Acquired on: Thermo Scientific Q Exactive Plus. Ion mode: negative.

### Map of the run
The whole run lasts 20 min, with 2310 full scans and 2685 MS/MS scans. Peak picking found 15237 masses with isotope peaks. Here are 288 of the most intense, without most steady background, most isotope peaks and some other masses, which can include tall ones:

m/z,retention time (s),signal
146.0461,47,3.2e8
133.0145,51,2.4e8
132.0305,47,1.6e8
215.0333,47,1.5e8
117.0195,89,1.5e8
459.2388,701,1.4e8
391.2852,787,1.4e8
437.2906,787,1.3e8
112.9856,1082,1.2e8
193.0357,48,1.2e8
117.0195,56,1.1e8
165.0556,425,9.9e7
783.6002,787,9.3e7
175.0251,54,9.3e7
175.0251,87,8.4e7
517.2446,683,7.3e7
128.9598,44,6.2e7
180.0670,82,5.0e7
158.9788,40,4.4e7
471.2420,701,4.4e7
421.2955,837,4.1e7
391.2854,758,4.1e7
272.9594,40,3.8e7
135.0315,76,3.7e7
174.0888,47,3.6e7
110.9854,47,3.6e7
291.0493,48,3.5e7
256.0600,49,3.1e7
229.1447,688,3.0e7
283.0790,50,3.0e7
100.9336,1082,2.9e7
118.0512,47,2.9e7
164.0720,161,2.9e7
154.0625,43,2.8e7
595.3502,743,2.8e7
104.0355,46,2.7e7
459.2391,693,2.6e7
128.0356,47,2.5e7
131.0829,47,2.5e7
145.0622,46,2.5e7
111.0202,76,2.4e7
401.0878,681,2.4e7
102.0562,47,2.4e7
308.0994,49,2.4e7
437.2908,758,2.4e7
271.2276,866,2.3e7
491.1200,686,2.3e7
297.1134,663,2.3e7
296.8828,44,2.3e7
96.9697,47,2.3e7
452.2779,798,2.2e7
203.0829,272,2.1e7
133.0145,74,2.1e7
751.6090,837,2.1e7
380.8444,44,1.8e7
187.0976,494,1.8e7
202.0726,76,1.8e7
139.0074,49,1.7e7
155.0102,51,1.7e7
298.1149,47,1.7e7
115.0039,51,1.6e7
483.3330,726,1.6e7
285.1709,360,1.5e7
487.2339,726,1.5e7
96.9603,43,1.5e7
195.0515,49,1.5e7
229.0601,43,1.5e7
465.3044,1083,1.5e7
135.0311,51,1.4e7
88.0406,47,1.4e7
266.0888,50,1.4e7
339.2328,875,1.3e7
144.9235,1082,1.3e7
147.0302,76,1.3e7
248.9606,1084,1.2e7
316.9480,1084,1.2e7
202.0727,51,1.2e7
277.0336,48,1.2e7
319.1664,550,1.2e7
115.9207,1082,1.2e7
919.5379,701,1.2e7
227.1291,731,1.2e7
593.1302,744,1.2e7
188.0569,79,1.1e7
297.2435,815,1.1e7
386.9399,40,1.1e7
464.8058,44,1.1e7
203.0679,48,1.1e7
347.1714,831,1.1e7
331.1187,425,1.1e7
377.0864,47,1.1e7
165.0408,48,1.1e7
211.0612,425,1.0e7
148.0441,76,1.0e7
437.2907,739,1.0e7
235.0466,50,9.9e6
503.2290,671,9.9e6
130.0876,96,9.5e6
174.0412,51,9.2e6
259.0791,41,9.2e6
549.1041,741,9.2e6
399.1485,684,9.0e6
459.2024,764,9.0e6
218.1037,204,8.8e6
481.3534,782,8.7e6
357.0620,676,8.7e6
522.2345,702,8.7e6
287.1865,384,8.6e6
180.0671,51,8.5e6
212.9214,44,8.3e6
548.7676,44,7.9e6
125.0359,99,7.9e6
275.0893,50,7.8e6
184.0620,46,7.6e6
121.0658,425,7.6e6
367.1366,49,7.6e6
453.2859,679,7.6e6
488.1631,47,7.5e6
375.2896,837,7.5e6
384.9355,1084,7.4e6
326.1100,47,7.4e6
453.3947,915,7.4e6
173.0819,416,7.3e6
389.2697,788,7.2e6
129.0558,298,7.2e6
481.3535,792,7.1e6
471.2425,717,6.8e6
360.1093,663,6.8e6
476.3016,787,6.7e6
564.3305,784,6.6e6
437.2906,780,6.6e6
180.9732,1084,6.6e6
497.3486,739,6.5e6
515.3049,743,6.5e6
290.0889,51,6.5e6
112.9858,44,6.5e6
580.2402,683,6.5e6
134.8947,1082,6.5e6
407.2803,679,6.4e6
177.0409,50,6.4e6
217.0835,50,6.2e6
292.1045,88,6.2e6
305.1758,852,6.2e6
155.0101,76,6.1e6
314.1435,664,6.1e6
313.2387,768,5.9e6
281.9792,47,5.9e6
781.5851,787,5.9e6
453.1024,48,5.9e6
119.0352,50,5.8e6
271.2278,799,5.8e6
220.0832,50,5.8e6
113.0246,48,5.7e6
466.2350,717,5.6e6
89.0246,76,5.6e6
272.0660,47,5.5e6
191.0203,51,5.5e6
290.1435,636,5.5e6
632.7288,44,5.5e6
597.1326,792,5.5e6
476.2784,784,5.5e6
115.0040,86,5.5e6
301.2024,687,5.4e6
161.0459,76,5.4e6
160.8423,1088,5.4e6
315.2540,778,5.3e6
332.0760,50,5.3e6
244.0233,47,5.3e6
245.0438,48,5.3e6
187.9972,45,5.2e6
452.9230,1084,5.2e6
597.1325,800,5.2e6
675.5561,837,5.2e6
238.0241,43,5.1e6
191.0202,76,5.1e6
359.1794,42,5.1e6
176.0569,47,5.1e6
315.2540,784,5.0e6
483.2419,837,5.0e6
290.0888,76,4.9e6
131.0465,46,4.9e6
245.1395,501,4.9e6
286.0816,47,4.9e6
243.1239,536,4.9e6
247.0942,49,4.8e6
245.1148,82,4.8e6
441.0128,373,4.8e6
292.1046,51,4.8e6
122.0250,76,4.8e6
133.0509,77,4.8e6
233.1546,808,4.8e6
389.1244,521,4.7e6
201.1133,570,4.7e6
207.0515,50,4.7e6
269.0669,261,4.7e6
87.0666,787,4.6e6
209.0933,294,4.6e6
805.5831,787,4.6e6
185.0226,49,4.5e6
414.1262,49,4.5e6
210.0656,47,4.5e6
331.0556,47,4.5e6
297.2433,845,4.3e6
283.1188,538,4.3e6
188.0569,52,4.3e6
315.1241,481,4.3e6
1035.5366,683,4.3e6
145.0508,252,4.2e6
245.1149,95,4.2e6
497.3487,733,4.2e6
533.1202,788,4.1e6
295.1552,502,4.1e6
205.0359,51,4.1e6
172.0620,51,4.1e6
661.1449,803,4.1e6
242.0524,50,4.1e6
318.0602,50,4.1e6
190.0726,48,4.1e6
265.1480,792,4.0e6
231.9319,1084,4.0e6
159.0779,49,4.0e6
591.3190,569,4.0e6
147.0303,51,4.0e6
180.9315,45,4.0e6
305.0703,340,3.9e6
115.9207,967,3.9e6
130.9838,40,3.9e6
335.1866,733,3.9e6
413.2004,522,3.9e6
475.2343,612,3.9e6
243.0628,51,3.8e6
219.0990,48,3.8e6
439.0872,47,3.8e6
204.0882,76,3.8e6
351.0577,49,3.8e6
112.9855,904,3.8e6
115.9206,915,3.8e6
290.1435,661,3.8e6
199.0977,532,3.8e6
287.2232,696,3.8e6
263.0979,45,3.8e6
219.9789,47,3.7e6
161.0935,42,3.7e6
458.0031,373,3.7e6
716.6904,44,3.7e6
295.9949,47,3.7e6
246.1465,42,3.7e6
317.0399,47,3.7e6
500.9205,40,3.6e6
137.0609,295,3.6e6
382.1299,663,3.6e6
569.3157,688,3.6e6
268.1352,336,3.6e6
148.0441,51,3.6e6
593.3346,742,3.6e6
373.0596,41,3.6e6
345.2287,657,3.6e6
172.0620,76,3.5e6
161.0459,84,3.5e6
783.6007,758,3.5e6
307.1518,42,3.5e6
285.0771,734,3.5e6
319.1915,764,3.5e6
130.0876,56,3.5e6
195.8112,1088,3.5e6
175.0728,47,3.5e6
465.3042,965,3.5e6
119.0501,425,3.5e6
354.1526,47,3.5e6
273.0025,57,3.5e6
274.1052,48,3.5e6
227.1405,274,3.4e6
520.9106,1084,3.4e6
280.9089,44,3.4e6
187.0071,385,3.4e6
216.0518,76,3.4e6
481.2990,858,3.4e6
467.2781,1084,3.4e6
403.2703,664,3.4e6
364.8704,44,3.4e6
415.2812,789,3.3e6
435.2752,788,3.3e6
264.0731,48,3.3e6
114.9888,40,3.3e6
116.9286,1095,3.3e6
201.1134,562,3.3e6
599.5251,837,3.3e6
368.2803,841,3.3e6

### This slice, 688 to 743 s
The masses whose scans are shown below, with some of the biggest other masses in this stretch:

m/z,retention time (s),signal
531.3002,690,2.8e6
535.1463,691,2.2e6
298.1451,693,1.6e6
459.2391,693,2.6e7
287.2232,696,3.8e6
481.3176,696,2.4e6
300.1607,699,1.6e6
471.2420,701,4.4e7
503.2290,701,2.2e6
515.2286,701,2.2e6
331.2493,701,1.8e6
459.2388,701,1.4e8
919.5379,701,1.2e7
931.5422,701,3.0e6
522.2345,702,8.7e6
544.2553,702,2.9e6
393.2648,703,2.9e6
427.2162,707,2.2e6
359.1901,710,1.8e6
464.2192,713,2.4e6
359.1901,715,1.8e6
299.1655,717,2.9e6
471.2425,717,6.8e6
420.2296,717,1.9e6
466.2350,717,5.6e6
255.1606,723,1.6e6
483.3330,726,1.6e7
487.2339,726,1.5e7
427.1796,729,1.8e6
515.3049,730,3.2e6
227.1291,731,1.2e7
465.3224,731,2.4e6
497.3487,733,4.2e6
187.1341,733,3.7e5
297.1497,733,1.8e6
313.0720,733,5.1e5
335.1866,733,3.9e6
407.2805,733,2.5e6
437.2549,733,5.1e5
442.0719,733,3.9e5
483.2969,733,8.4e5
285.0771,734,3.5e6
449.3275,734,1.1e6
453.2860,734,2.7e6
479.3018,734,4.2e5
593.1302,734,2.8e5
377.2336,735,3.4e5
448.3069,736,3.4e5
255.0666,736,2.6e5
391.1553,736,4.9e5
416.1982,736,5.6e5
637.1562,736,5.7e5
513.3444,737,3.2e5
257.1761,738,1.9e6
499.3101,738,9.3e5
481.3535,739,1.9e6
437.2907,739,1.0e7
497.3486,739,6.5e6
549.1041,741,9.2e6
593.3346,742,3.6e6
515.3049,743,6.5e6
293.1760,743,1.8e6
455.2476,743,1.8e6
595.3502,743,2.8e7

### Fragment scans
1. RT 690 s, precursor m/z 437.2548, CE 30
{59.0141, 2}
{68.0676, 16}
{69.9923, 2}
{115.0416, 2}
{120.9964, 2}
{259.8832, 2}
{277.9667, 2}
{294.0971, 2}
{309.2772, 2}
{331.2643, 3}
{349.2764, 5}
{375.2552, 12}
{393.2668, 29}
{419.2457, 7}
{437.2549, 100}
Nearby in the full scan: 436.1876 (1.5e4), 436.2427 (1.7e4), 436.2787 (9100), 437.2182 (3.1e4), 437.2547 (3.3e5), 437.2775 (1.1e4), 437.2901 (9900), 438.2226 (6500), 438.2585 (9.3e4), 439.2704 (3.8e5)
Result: C24H37O7-; most likely C24H38O7 as [M-H]-. No structure assigned.

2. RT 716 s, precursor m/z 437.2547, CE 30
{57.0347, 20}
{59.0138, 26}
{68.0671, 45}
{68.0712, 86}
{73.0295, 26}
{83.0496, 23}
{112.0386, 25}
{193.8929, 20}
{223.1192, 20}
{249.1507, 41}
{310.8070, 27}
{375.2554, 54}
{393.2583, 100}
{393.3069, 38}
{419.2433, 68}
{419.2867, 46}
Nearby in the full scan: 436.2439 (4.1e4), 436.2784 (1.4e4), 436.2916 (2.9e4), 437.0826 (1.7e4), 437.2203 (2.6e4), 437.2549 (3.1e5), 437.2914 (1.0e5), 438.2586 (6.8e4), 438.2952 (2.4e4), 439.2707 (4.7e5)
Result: Losses from the precursor: H2O to 419.2433.

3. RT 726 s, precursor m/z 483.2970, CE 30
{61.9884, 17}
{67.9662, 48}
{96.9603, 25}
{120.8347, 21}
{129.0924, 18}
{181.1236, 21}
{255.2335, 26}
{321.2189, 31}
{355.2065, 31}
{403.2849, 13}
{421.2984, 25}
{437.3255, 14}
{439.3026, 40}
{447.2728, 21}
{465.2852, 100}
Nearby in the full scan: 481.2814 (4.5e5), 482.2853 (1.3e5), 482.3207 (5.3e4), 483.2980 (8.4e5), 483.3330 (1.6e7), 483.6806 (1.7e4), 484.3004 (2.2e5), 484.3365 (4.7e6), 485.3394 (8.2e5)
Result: Best ion formula, uncertain: C26H43O8-. The spectrum may be mixed.

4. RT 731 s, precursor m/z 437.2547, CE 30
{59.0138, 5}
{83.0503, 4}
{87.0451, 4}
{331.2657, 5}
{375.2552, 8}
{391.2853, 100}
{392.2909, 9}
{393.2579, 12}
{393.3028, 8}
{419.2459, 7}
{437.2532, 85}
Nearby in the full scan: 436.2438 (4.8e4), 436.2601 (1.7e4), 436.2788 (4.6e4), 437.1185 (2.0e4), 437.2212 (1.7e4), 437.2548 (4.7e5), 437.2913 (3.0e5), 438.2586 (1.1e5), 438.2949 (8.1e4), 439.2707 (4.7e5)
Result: Best ion formula, uncertain: C24H37O7-.

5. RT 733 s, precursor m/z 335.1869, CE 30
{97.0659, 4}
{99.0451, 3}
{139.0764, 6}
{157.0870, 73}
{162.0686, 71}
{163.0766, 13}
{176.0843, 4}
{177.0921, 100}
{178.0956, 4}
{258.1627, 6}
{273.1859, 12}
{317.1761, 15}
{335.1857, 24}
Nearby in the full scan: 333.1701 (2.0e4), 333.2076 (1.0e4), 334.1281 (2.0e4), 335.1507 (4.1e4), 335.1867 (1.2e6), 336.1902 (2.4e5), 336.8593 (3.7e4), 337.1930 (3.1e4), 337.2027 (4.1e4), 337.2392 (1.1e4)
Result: Composition C19H27O5-; not identified further.
Peak formulas, by exact mass:
97.0659: C6H9O-
139.0764: C8H11O2- loss of C11H16O3
157.0870: C8H13O3- loss of C11H14O2
162.0686: C10H10O2-•
163.0766: C10H11O2- loss of C9H16O3
177.0921: C11H13O2- loss of C8H14O3
273.1859: C18H25O2- loss of CH2O3
317.1761: C19H25O4- loss of H2O
335.1857: C19H27O5- precursor

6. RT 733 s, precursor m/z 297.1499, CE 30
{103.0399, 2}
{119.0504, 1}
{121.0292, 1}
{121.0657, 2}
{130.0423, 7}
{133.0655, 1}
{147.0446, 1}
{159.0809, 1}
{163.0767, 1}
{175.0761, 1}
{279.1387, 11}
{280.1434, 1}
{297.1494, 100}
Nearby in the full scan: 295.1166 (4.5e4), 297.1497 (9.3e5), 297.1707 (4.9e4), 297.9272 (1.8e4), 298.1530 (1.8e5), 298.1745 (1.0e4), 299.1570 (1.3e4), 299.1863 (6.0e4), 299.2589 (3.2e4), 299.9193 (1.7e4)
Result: C19H21O3-; most likely C19H22O3 as [M-H]-. No structure assigned.
Chance of each structure for C19H22O3 [M-H]-:
1,7-bis(3-hydroxyphenyl)heptan-3-one, O=C(CCCCc1cccc(O)c1)CCc1cccc(O)c1, p=0.23
1,7-bis(4-hydroxyphenyl)-(6E)-6-hepten-3-ol, Oc1ccc(C=CCCC(O)CCc2ccc(O)cc2)cc1, p=0.09
O=C(CCCCc1ccc(O)cc1)CCc1cccc(O)c1 (in silico), p=0.08
not listed, p=0.60
Peak formulas, by exact mass:
103.0399: C4H7O3- loss of C15H14
119.0504: C8H7O- loss of C11H14O2
121.0292: C7H5O2- loss of C12H16O
121.0657: C8H9O- loss of C11H12O2
130.0423: C9H6O-•
133.0655: C9H9O- loss of C10H12O2
147.0446: C9H7O2- loss of C10H14O
159.0809: C11H11O- loss of C8H10O2
163.0767: C10H11O2- loss of C9H10O
175.0761: C11H11O2- loss of C8H10O
279.1387: C19H19O2- loss of H2O
297.1494: C19H21O3- precursor

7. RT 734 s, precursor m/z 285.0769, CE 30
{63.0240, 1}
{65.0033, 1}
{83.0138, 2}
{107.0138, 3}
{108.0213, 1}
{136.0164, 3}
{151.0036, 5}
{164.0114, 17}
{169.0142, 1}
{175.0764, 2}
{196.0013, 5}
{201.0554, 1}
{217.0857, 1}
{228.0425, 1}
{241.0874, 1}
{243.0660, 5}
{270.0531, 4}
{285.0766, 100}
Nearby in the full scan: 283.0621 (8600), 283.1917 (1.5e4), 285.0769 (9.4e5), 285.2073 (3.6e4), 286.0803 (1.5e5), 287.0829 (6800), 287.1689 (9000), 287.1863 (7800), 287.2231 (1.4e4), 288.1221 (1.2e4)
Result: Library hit: isosakuranetin; C16H14O5; [M-H]-; COc1ccc(C2CC(=O)c3c(O)cc(O)cc3O2)cc1. A positional isomer or stereoisomer could give the same spectrum.
Peak formulas, by exact mass:
83.0138: C4H3O2-
136.0164: C7H4O3-•
241.0874: C15H13O3- loss of CO2
243.0660: C14H11O4- loss of C2H2O
270.0531: C15H10O5-•
285.0766: C16H13O5- precursor

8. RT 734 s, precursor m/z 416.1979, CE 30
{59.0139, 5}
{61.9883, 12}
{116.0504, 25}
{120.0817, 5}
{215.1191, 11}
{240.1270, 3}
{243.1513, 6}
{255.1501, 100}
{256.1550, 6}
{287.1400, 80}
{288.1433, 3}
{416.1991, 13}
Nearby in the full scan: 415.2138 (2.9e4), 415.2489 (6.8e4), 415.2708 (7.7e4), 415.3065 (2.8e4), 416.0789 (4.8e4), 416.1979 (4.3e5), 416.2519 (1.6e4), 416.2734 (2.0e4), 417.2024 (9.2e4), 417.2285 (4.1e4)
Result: Composition C25H26N3O3-; not identified further.
Peak formulas, by exact mass:
59.0139: C2H3O2-
116.0504: C8H6N-
120.0817: C8H10N-
215.1191: C13H15N2O-
243.1513: C15H19N2O- loss of C10H7NO2
255.1501: C16H19N2O- loss of C9H7NO2
287.1400: C16H19N2O3- loss of C9H7N
416.1991: C25H26N3O3- precursor

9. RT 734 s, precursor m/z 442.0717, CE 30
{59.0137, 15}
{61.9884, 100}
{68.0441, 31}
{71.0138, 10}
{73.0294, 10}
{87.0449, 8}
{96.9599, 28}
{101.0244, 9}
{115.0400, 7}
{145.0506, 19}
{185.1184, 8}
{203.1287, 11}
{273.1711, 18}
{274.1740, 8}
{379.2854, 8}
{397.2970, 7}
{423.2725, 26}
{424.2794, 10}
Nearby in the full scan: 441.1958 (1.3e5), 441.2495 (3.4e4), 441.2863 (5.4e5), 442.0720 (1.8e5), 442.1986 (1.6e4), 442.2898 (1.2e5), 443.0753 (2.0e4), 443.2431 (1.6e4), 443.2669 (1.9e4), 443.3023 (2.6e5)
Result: Not annotated.

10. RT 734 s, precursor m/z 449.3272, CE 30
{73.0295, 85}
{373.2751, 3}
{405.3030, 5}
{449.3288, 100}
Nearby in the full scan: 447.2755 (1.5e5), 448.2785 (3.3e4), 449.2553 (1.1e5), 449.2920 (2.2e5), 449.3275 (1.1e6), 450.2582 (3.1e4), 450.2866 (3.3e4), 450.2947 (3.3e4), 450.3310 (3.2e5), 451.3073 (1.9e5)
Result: C27H45O5-; most likely C27H46O5 as [M-H]-. No structure assigned. Class: Steroids and steroid derivatives.
Chance of each structure for C27H46O5 [M-H]-:
3alpha,7alpha,24-trihydroxy-5beta-cholestan-26-oic acid, CC(CCC(O)C(C)C(=O)O)C1CCC2C3C(O)CC4CC(O)CCC4(C)C3CCC12C, p=0.07
3alpha,12alpha,24R-Trihydroxy-5beta-cholestan-26-oic acid, CC(CCC(O)C(C)C(=O)O)C1CCC2C3CCC4CC(O)CCC4(C)C3CC(O)C12C, p=0.03
not listed, p=0.90
Peak formulas, by exact mass:
73.0295: C3H5O2-
449.3288: C27H45O5- precursor

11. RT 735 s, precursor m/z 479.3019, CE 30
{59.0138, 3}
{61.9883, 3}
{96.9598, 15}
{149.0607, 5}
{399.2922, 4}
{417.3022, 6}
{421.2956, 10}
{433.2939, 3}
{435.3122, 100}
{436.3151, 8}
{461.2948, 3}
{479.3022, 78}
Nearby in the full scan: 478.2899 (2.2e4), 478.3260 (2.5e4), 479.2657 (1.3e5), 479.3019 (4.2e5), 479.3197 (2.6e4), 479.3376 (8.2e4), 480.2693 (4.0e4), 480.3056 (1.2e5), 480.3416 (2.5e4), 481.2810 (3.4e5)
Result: Best ion formula, uncertain: C27H43O7-. Class: Steroids and steroid derivatives.
Peak formulas, by exact mass:
149.0607: C9H9O2-
417.3022: C26H41O4- loss of CH2O3
421.2956: C25H41O5- loss of C2H2O2
435.3122: C26H43O5- loss of CO2
479.3022: C27H43O7- precursor

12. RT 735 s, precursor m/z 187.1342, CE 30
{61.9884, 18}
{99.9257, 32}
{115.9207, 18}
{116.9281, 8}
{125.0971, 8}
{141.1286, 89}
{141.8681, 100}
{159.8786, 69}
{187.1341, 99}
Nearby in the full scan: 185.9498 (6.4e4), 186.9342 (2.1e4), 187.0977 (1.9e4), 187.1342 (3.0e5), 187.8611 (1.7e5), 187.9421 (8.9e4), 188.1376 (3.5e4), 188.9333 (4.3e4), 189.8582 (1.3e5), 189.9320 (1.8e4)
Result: Losses from the precursor: CH2O2 to 141.1286.

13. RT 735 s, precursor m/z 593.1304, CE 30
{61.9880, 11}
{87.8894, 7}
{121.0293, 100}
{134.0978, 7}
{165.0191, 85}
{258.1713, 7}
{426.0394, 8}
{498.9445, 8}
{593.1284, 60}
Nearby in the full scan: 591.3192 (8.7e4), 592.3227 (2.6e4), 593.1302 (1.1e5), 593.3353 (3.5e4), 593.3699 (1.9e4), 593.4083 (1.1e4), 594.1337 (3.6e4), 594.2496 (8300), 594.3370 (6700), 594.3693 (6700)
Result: Best ion formula, uncertain: C30H25O13-.
Peak formulas, by exact mass:
121.0293: C7H5O2-
165.0191: C8H5O4-
593.1284: C30H25O13- precursor

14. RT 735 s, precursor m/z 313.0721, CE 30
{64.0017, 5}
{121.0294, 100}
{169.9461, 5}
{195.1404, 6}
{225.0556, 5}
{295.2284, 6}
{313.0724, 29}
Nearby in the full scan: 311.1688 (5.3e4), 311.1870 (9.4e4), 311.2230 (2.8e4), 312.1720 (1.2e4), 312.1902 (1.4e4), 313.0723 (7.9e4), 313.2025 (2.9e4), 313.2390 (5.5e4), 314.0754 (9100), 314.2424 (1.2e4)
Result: Best ion formula, uncertain: C17H13O6-. The spectrum may be mixed.
Peak formulas, by exact mass:
121.0294: C7H5O2- loss of C10H8O4
225.0556: C14H9O3- loss of C3H4O3
313.0724: C17H13O6- precursor

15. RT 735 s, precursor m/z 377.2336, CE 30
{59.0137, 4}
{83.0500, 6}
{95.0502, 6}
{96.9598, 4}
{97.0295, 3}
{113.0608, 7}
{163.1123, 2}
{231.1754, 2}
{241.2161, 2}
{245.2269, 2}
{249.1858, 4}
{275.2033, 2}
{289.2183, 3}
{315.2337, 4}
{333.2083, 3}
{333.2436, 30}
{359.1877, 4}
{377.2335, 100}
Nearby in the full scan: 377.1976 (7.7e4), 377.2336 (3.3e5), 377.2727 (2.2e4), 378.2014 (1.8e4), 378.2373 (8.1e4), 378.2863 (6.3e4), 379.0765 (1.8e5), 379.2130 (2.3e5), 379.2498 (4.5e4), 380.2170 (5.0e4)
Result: C22H33O5-; most likely C22H34O5 as [M-H]-. No structure assigned.
Peak formulas, by exact mass:
59.0137: C2H3O2-
83.0500: C5H7O-
95.0502: C6H7O-
97.0295: C5H5O2-
113.0608: C6H9O2-
163.1123: C11H15O-
231.1754: C16H23O- loss of C6H10O4
241.2161: C15H29O2- loss of C7H4O3
245.2269: C18H29- loss of C4H4O5
249.1858: C16H25O2- loss of C6H8O3
289.2183: C19H29O2- loss of C3H4O3
315.2337: C21H31O2- loss of CH2O3
333.2083: C20H29O4- loss of C2H4O
333.2436: C21H33O3- loss of CO2
377.2335: C22H33O5- precursor

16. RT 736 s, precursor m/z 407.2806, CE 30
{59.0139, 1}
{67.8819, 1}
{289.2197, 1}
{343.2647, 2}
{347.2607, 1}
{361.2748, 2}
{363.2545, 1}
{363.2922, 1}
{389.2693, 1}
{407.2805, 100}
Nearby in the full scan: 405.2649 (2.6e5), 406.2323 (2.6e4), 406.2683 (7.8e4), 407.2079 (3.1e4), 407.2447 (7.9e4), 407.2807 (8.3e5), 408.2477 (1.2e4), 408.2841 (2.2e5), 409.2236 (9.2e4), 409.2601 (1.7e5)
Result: Composition C24H39O5-; not identified further.
Peak formulas, by exact mass:
59.0139: C2H3O2-
343.2647: C23H35O2- loss of CH2O2 + H2O
347.2607: C22H35O3- loss of C2H4O2
361.2748: C23H37O3- loss of CH2O2
363.2545: C22H35O4- loss of C2H4O
389.2693: C24H37O4- loss of H2O
407.2805: C24H39O5- precursor

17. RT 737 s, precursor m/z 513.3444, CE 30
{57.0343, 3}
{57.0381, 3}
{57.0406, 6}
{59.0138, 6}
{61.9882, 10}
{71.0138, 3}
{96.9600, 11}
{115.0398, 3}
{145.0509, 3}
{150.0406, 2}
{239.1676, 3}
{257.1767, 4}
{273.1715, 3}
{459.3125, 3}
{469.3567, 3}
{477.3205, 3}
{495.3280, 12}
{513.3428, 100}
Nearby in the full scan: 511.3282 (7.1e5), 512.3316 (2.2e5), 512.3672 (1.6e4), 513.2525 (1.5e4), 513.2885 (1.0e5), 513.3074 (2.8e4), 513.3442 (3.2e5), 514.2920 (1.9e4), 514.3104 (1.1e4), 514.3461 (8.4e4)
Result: Best ion formula, uncertain: C28H49O8-. This ion alone may not settle the call.

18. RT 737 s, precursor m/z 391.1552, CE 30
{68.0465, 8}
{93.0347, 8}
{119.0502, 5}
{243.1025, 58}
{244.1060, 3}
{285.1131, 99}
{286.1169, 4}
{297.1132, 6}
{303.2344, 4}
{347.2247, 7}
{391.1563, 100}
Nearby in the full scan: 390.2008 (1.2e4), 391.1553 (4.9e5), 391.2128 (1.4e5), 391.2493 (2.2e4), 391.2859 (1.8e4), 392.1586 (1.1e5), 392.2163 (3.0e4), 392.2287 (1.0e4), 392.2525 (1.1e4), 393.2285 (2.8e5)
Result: C24H23O5-; most likely C24H24O5 as [M-H]-. No structure assigned.
Chance of each structure for C24H24O5 [M-H]-:
anguvetin, COc1c(C)c(O)c(Cc2ccccc2O)c(O)c1C(=O)CCc1ccccc1, p=0.28
COc1cc(OC)c(C(=O)CCc2ccccc2)c(O)c1Cc1ccccc1O, p=0.12
COc1c(Cc2ccccc2O)c(O)c(C)c(O)c1C(=O)CCc1ccccc1, p=0.11
not listed, p=0.49
Peak formulas, by exact mass:
93.0347: C6H5O-
119.0502: C8H7O-
243.1025: C15H15O3- loss of C9H8O2
285.1131: C17H17O4- loss of C7H6O
297.1132: C18H17O4- loss of C6H6O
391.1563: C24H23O5- precursor

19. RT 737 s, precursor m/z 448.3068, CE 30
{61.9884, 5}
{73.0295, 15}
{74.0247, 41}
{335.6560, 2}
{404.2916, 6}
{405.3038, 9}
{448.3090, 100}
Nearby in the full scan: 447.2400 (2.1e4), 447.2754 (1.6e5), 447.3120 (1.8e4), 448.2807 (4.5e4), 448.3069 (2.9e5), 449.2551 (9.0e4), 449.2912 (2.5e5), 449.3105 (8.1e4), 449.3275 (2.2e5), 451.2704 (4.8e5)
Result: Composition C26H42NO5-; not identified further.
Peak formulas, by exact mass:
73.0295: C3H5O2-
74.0247: C2H4NO2-
404.2916: C25H40O4-•
448.3090: C26H42NO5- precursor

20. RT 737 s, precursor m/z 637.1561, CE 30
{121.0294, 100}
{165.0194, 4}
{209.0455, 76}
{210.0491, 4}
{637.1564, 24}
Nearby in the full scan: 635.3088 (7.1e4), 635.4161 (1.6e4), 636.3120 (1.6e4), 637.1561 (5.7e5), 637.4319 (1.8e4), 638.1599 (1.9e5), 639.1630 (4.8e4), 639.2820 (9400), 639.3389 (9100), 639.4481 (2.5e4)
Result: [M-H]- of C32H30O14; best candidate, uncertain: O=C(OCCO)c1ccc(C(=O)OCCOC(=O)c2ccc(C(=O)OCCOC(=O)c3ccc(C(=O)OCCO)cc3)cc2)cc1.
Chance of each structure for C32H30O14 [M-H]-:
O=C(OCCO)c1ccc(C(=O)OCCOC(=O)c2ccc(C(=O)OCCOC(=O)c3ccc(C(=O)OCCO)cc3)cc2)cc1, p=0.68
O=C(OCCO)c1cccc(C(=O)OCCOC(=O)c2ccc(C(=O)OCCOC(=O)c3cccc(C(=O)OCCO)c3)cc2)c1, p=0.05
not listed, p=0.27
Peak formulas, by exact mass:
121.0294: C7H5O2-
165.0194: C8H5O4-
209.0455: C10H9O5-
637.1564: C32H29O14- precursor

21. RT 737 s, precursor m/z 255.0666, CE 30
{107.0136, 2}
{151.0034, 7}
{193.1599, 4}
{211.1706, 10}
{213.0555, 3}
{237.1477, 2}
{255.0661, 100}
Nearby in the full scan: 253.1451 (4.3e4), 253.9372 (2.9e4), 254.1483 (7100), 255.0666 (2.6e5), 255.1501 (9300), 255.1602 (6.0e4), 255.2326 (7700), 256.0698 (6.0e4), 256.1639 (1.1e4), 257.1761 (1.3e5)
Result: Composition C15H11O4-; not identified further.

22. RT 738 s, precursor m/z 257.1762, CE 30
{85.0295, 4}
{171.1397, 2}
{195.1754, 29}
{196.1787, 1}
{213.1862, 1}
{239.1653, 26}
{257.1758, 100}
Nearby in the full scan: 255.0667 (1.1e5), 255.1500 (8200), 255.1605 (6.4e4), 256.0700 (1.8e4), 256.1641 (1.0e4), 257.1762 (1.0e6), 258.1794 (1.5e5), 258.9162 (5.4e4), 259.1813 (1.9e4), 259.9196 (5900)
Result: Composition C14H25O4-; not identified further.
Peak formulas, by exact mass:
85.0295: C4H5O2- loss of C10H20O2
171.1397: C10H19O2- loss of C4H6O2
195.1754: C13H23O- loss of CH2O3
239.1653: C14H23O3- loss of H2O
257.1758: C14H25O4- precursor

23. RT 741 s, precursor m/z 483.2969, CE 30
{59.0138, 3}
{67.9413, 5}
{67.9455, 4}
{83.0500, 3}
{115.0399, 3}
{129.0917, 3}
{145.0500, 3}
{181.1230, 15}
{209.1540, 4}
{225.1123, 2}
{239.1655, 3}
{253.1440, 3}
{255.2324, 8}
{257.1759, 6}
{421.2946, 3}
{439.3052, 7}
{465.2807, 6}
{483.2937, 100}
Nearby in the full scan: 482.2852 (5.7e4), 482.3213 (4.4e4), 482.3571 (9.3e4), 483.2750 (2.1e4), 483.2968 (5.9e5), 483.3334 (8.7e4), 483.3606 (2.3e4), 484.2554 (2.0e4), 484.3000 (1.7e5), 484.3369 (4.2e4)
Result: Best ion formula, uncertain: C26H43O8-.
Peak formulas, by exact mass:
59.0138: C2H3O2-
83.0500: C5H7O-
115.0399: C5H7O3-
129.0917: C7H13O2-
145.0500: C6H9O4-
181.1230: C11H17O2-
209.1540: C13H21O2-
225.1123: C12H17O4-
239.1655: C14H23O3-
253.1440: C14H21O4-
255.2324: C16H31O2-
257.1759: C14H25O4-
421.2946: C25H41O5- loss of CH2O3
439.3052: C25H43O6- loss of CO2
483.2937: C26H43O8- precursor

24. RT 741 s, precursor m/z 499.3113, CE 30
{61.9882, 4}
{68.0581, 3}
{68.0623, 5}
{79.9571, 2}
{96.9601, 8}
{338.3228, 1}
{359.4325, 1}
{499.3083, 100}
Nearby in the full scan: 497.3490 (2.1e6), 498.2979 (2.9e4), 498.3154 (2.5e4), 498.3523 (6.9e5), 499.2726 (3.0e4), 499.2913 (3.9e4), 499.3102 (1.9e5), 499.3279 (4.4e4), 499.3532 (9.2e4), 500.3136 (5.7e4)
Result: Composition C27H47O6S-; not identified further. A better scan would help confirm this. The spectrum may be mixed.
Peak formulas, by exact mass:
96.9601: HO4S-
499.3083: C27H47O6S- precursor

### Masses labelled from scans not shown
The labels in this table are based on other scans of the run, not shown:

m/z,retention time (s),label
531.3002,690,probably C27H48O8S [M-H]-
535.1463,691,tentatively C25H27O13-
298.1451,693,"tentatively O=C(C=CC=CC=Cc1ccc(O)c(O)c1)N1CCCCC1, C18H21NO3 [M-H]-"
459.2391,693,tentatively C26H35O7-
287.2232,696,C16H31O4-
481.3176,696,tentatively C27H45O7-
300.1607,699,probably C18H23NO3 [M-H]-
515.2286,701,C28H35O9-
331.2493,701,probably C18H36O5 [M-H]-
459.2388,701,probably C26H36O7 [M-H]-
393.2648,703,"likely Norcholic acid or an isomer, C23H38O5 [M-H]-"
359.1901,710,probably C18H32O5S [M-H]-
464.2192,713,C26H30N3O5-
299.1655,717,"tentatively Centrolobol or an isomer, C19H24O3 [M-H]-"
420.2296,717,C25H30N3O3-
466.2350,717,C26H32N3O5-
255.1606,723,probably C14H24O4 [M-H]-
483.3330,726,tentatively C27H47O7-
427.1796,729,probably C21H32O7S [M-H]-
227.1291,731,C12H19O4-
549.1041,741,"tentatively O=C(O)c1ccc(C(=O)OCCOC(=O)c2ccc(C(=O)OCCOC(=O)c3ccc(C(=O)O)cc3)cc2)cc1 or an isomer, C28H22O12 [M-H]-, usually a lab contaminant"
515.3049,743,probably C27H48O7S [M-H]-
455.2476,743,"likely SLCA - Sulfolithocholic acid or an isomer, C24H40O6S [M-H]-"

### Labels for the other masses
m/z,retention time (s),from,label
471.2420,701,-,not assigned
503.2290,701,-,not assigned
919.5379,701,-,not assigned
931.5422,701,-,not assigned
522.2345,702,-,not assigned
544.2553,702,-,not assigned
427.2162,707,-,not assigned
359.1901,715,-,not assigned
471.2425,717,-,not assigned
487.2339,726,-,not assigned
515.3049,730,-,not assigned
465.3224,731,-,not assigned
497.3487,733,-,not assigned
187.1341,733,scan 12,not assigned
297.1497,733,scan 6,probably C19H22O3 [M-H]-
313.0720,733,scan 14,tentatively C17H13O6- (the spectrum may be mixed)
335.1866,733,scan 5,C19H27O5-
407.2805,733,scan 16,C24H39O5-
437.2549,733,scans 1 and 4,probably C24H38O7 [M-H]-
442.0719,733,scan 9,not assigned
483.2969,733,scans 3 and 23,tentatively C26H43O8- (the spectrum may be mixed)
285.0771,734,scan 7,"putatively isosakuranetin, C16H14O5 [M-H]-"
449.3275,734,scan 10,probably C27H46O5 [M-H]-
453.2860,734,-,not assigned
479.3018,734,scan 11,tentatively C27H43O7-
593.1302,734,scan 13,tentatively C30H25O13-
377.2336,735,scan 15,probably C22H34O5 [M-H]-
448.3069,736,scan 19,C26H42NO5-
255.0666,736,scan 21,probably C15H11O4-
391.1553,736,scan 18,probably C24H24O5 [M-H]-
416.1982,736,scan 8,C25H26N3O3-
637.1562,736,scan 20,"tentatively O=C(OCCO)c1ccc(C(=O)OCCOC(=O)c2ccc(C(=O)OCCOC(=O)c3ccc(C(=O)OCCO)cc3)cc2)cc1, C32H30O14 [M-H]-, usually a lab contaminant"
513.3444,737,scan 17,tentatively C28H49O8-
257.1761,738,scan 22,C14H25O4-
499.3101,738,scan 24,probably C27H47O6S- (the spectrum may be mixed)
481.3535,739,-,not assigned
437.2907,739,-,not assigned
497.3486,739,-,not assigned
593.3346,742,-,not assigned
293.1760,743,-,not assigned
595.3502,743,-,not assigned